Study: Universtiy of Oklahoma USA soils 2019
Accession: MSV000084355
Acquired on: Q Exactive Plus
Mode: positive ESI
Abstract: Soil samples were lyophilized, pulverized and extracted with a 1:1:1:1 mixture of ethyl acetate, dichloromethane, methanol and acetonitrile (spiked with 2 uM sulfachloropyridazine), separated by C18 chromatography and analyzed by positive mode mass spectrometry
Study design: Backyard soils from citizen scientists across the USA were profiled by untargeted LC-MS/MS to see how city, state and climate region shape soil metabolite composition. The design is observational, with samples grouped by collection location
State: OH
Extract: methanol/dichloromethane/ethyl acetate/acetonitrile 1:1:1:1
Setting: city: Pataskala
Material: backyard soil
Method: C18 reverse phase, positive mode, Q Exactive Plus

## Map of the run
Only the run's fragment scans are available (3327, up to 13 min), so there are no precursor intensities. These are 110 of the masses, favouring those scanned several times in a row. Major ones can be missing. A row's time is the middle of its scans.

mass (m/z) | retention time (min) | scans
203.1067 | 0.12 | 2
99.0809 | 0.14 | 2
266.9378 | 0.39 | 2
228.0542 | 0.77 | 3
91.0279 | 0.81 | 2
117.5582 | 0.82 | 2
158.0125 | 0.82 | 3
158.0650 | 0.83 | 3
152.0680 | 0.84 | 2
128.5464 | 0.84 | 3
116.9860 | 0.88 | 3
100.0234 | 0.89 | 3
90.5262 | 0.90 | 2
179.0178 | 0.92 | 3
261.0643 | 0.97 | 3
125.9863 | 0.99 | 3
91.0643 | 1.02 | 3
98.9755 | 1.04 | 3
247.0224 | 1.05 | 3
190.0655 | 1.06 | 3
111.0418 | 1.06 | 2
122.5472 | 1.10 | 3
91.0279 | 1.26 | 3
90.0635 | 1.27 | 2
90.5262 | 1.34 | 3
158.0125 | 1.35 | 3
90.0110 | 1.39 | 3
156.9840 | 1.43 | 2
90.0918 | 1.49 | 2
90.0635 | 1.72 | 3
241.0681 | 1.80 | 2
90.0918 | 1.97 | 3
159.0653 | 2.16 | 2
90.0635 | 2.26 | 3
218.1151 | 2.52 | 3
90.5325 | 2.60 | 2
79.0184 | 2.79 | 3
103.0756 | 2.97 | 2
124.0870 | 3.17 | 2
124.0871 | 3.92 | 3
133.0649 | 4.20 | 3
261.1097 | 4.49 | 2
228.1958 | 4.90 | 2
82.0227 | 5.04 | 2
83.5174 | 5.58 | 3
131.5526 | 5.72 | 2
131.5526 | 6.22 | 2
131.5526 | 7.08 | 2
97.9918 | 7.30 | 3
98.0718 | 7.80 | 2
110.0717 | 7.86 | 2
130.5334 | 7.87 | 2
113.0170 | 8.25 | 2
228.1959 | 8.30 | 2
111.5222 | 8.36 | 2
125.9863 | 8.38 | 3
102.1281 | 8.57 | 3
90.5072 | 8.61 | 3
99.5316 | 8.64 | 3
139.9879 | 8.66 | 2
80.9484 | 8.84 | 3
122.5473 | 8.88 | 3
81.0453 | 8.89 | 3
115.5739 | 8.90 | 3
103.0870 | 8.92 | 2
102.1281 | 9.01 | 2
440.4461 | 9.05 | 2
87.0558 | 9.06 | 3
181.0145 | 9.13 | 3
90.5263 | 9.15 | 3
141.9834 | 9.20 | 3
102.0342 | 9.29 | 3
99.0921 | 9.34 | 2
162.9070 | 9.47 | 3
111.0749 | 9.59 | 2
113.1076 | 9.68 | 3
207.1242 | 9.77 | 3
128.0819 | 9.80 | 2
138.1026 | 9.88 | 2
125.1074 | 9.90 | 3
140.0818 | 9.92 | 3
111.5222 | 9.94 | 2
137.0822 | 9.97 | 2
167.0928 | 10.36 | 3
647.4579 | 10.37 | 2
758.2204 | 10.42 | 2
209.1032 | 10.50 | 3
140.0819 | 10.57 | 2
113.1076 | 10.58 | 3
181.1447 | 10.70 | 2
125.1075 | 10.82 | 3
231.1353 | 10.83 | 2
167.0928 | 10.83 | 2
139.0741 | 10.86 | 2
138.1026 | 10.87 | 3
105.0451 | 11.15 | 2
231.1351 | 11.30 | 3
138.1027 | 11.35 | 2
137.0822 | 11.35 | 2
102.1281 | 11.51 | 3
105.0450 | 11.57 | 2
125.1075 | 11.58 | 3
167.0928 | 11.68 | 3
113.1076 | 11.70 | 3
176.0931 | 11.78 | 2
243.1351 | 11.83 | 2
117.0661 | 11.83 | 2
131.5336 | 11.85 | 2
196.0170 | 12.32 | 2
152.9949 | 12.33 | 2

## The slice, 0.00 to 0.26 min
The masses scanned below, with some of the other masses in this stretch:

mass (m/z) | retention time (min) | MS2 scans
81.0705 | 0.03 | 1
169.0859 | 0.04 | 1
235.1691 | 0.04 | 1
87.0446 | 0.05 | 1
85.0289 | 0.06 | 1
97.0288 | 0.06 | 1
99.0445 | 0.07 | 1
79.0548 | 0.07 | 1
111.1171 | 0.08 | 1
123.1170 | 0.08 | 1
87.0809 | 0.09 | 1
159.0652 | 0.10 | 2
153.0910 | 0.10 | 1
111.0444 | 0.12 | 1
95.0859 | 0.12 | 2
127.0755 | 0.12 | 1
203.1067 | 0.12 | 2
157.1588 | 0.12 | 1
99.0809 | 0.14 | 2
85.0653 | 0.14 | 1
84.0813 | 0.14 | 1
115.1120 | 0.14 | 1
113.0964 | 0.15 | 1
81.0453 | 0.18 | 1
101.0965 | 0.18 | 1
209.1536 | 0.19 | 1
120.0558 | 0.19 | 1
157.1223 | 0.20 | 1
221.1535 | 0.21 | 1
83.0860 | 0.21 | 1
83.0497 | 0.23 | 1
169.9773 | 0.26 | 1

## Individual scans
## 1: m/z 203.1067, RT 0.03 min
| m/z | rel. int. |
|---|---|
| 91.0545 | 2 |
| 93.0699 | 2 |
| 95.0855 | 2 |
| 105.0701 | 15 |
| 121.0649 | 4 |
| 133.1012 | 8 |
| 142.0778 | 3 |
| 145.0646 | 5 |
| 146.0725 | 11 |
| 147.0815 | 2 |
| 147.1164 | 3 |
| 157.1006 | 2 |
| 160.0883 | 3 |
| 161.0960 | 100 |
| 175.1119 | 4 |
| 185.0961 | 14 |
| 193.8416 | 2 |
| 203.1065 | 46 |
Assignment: Composition C13H15O2+; not identified further. Confidence 1.00.

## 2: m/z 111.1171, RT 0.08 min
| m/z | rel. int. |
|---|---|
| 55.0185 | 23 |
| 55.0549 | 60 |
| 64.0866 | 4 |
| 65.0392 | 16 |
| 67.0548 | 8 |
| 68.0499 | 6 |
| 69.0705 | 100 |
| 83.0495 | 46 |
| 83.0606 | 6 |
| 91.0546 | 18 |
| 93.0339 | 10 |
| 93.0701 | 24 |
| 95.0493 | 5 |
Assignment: Composition C8H15+; not identified further. Confidence 0.97.

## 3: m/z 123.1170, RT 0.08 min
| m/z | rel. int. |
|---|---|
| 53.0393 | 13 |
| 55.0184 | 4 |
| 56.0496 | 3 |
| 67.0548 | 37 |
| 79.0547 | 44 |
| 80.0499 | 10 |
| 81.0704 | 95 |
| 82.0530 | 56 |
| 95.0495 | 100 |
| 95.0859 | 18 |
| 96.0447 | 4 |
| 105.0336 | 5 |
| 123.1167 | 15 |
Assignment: Composition C9H15+; not identified further. Confidence 0.98.

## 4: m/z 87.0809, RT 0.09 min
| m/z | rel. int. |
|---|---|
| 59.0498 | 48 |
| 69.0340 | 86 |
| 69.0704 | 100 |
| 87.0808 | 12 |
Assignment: Likely formula C5H10O ([M+H]+, ion C5H11O+). Confidence 0.94. Likely class: Organooxygen compounds.
Ranked candidates for C5H10O [M+H]+: 2-methyl-3-buten-2-ol, C=CC(C)(C)O: 0.36; Cyclopentanol, OC1CCCC1: 0.08; 2-Pentanone, CCCC(C)=O: 0.03; Isovaleraldehyde, CC(C)CC=O: 0.03; 2-methylbutanal, CCC(C)C=O: 0.03; none of these: 0.47

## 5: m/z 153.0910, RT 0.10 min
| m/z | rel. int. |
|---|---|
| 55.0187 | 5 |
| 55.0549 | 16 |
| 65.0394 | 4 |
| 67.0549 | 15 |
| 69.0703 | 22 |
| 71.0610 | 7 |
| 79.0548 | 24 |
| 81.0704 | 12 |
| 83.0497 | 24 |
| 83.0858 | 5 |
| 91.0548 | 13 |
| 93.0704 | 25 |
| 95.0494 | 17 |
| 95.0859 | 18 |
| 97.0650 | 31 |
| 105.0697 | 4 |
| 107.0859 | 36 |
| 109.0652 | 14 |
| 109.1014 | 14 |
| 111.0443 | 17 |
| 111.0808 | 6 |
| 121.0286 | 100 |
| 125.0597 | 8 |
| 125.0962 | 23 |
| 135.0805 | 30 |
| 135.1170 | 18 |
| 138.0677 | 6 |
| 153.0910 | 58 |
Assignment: Likely formula C9H12O2 ([M+H]+, ion C9H13O2+). Confidence 0.75.
Ranked candidates for C9H12O2 [M+H]+: 2-Propenyl 2,4-hexadienoate, C=CCOC(=O)C=CC=CC: 0.26; [(2Z,4Z)-hepta-2,4,6-trienyl] acetate, C=CC=CC=CCOC(C)=O: 0.07; none of these: 0.67

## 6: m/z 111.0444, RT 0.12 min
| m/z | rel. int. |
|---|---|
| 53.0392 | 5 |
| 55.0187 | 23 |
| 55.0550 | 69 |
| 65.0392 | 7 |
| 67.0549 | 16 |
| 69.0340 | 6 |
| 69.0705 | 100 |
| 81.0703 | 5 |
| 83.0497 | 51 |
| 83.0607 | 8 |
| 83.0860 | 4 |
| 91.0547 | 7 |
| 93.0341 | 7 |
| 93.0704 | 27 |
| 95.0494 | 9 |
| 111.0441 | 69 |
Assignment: Likely formula C6H6O2 ([M+H]+, ion C6H7O2+). Confidence 0.74.

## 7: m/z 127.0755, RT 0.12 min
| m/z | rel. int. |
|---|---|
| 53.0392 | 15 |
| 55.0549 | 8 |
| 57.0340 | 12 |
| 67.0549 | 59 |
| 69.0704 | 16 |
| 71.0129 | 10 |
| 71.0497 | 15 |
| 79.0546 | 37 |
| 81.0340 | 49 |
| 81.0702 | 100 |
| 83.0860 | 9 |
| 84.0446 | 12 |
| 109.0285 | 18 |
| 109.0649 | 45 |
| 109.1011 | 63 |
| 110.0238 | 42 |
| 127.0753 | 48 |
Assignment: Likely formula C7H10O2 ([M+H]+, ion C7H11O2+). Confidence 0.82.

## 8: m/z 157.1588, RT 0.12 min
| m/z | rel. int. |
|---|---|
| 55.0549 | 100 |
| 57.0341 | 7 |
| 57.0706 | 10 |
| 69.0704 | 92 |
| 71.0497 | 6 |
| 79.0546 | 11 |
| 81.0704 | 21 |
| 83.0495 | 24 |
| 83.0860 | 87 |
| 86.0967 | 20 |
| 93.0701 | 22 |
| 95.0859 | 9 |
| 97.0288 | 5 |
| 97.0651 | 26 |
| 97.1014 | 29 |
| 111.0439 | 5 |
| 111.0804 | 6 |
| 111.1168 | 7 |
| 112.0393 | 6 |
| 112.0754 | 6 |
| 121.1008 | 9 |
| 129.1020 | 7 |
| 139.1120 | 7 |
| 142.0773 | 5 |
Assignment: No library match. No confident formula. Small ions: 97.1014 C7H13+, 86.0967 C5H12N+, 83.0860 C6H11+, 69.0704 C5H9+, 55.0549 C4H7+.

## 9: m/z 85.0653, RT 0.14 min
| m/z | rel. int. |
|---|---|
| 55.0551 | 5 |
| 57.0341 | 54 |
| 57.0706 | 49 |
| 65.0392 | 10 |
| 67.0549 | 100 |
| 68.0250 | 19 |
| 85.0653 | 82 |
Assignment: Likely formula C5H8O ([M+H]+, ion C5H9O+). Confidence 0.79.
Ranked candidates for C5H8O [M+H]+: 2-Pentenal, CCC=CC=O: 0.17; 2-methylbicyclo[1.1.0]butan-1-ol, CC1C2CC12O: 0.08; Ethyl vinyl ketone, C=CC(=O)CC: 0.07; pent-3-en-2-one, CC=CC(C)=O: 0.06; 3-Methyl-2-butenal, CC(C)=CC=O: 0.06; none of these: 0.56

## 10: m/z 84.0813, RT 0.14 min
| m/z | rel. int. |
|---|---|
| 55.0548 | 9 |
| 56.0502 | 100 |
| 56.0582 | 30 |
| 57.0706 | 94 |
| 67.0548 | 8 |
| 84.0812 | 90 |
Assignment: Likely formula C5H9N ([M+H]+, ion C5H10N+). Confidence 0.85.
Ranked candidates for C5H9N [M+H]+: Pentanenitrile, CCCCC#N: 0.32; 2-Methylbutyronitrile, CCC(C)C#N: 0.21; Isovaleronitrile, CC(C)CC#N: 0.06; 3-methyl-1-azabicyclo[2.1.0]pentane, CC1CN2CC12: 0.06; 3-ethyl-2-methyl-2H-azirine, CCC1=NC1C: 0.04; none of these: 0.31

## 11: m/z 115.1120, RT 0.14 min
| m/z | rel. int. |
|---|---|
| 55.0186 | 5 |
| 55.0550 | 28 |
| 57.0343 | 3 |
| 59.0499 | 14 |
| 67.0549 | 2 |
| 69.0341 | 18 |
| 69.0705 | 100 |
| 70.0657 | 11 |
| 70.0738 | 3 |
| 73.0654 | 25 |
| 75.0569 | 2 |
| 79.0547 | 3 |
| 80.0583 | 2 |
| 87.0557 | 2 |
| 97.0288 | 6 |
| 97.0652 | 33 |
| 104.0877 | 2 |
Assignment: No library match. No confident formula. Neutral losses: C3H6 to 73.0654, C2H6O to 69.0705, C4H8 to 59.0499. Small ions: 73.0654 C4H9O+, 70.0657 C4H8N+, 69.0705 C5H9+, 59.0499 C3H7O+, 55.0550 C4H7+.

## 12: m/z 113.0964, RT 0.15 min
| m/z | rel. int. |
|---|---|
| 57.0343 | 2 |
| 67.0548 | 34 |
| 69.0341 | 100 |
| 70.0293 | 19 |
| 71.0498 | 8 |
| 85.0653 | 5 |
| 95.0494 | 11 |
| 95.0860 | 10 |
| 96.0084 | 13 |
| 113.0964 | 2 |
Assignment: Likely formula C7H12O ([M+H]+, ion C7H13O+). Confidence 0.84.
Ranked candidates for C7H12O [M+H]+: 4-Heptenal, CCC=CCCC=O: 0.26; 2-methylcyclohexanone, CC1CCCCC1=O: 0.07; 1-Hepten-3-one, C=CC(=O)CCCC: 0.05; 1,6-Heptadien-4-ol, C=CCC(O)CC=C: 0.03; none of these: 0.59

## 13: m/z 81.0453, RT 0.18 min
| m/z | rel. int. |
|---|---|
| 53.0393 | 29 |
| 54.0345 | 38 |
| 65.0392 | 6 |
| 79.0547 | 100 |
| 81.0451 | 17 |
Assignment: Composition C4H5N2+; not identified further. This scan alone may not settle the call.

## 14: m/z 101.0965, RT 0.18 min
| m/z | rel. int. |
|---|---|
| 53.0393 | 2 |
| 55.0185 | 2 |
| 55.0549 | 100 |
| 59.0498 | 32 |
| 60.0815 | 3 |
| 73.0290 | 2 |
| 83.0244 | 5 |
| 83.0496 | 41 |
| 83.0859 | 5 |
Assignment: Likely formula C6H12O ([M+H]+, ion C6H13O+). Confidence 0.99.
Ranked candidates for C6H12O [M+H]+: 3-Hexen-1-ol, CCC=CCCO: 0.27; 1-hexen-3-ol, C=CC(O)CCC: 0.07; Methyl isobutyl ketone, CC(=O)CC(C)C: 0.06; 3-Methyl-1-penten-3-ol, C=CC(C)(O)CC: 0.05; none of these: 0.55

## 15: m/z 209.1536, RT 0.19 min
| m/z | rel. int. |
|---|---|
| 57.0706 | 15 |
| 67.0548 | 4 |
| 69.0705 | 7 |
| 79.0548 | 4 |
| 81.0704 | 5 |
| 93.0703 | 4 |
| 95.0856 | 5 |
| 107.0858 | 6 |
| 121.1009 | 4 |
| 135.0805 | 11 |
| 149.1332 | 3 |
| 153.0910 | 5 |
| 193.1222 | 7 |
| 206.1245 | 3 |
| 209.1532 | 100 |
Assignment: Composition C13H21O2+; not identified further. Confidence 1.00.

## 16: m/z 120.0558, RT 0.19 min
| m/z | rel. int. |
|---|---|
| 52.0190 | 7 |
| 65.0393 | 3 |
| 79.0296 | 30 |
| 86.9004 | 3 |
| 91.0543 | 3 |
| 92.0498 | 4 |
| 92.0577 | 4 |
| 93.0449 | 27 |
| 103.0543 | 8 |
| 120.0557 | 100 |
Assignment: Composition C6H6N3+; not identified further. Confidence 1.00.

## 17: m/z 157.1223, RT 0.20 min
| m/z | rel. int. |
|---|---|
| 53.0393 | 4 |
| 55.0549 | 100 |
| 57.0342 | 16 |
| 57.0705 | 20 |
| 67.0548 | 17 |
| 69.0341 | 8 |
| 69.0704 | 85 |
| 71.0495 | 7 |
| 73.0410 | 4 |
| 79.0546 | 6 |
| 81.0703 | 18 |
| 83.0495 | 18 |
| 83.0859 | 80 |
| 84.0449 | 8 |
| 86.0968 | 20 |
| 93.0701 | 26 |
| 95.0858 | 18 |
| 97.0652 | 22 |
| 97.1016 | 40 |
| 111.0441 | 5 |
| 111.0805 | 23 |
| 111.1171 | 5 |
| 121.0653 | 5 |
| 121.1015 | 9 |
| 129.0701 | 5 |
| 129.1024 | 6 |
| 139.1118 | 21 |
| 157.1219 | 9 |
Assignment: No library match. No confident formula. Neutral losses: H2O to 139.1118, C2H6O to 111.0805, C2H4O2 to 97.1016. Small ions: 97.1016 C7H13+, 97.0652 C6H9O+, 83.0859 C6H11+, 69.0704 C5H9+, 55.0549 C4H7+.

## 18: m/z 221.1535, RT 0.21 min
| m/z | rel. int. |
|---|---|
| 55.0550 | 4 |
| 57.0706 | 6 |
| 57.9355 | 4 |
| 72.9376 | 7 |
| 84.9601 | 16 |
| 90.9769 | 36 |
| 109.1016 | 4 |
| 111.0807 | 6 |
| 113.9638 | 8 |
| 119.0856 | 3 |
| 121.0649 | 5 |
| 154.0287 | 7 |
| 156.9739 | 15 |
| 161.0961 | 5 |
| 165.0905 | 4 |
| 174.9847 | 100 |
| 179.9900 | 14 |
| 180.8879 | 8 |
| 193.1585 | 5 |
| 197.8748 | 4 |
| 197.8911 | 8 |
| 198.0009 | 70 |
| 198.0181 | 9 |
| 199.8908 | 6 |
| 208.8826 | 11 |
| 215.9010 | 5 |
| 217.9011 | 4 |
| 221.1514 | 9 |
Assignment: Composition C14H21O2+; not identified further. This scan alone may not settle the call. Much of the strong signal is not assigned to this ion.

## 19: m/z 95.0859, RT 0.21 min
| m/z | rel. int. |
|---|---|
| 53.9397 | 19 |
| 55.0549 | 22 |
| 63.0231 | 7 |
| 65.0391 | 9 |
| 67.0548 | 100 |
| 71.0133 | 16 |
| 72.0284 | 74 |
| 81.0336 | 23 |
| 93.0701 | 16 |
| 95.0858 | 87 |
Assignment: Tentative composition C7H11+.

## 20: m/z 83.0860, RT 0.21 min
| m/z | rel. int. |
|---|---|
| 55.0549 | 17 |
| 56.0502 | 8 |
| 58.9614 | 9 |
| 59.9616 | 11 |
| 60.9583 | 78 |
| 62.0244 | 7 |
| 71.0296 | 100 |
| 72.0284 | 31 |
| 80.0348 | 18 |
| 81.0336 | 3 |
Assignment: Composition C6H11+; not identified further. This scan alone may not settle the call. Much of the strong signal is not assigned to this ion.

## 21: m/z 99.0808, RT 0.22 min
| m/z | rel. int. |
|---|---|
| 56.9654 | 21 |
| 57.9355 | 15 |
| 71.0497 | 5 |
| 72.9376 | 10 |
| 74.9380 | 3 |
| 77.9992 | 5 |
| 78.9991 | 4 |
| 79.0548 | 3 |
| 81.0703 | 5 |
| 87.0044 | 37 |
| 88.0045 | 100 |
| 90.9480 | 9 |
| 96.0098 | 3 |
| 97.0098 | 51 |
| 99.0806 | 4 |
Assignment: Composition C6H11O+; not identified further. This scan alone may not settle the call. Much of the strong signal is not assigned to this ion.

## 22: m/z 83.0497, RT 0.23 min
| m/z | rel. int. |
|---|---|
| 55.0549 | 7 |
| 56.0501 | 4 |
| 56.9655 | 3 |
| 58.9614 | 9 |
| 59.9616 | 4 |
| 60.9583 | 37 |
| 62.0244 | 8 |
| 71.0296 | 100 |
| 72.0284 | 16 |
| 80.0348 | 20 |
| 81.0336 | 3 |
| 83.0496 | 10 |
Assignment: Composition C5H7O+; not identified further. This scan alone may not settle the call. Much of the strong signal is not assigned to this ion.

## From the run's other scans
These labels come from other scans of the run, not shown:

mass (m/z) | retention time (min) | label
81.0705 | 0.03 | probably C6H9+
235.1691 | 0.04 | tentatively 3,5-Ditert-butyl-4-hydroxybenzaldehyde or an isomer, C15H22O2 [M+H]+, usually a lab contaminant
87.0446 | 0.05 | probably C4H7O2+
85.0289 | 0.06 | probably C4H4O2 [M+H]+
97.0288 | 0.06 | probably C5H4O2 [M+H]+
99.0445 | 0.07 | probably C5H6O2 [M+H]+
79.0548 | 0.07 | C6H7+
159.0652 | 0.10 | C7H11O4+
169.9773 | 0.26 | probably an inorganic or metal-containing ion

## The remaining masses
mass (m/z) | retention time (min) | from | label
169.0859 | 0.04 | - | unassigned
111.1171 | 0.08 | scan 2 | C8H15+
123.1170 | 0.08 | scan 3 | C9H15+
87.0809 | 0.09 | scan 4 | probably C5H10O [M+H]+
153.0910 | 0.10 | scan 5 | probably C9H12O2 [M+H]+
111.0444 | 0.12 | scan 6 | probably C6H6O2 [M+H]+
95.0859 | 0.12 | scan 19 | tentatively C7H11+
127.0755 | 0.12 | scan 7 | probably C7H10O2 [M+H]+
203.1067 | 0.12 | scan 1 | C13H15O2+
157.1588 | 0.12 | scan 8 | unassigned
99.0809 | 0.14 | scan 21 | probably C6H11O+ (the spectrum may be mixed)
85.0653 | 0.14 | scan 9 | probably C5H8O [M+H]+
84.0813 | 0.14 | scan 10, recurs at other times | probably C5H9N [M+H]+ (perhaps background, or a peak's tail)
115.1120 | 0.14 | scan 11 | unassigned
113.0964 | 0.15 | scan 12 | probably C7H12O [M+H]+
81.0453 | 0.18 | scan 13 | probably C4H5N2+
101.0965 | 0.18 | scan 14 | probably C6H12O [M+H]+
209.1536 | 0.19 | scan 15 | C13H21O2+
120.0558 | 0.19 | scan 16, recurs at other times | C6H6N3+ (perhaps background, or a peak's tail)
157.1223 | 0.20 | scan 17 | unassigned
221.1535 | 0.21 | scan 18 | probably C14H21O2+ (the spectrum may be mixed)
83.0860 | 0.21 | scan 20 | probably C6H11+ (the spectrum may be mixed)
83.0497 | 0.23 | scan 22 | probably C5H7O+ (the spectrum may be mixed)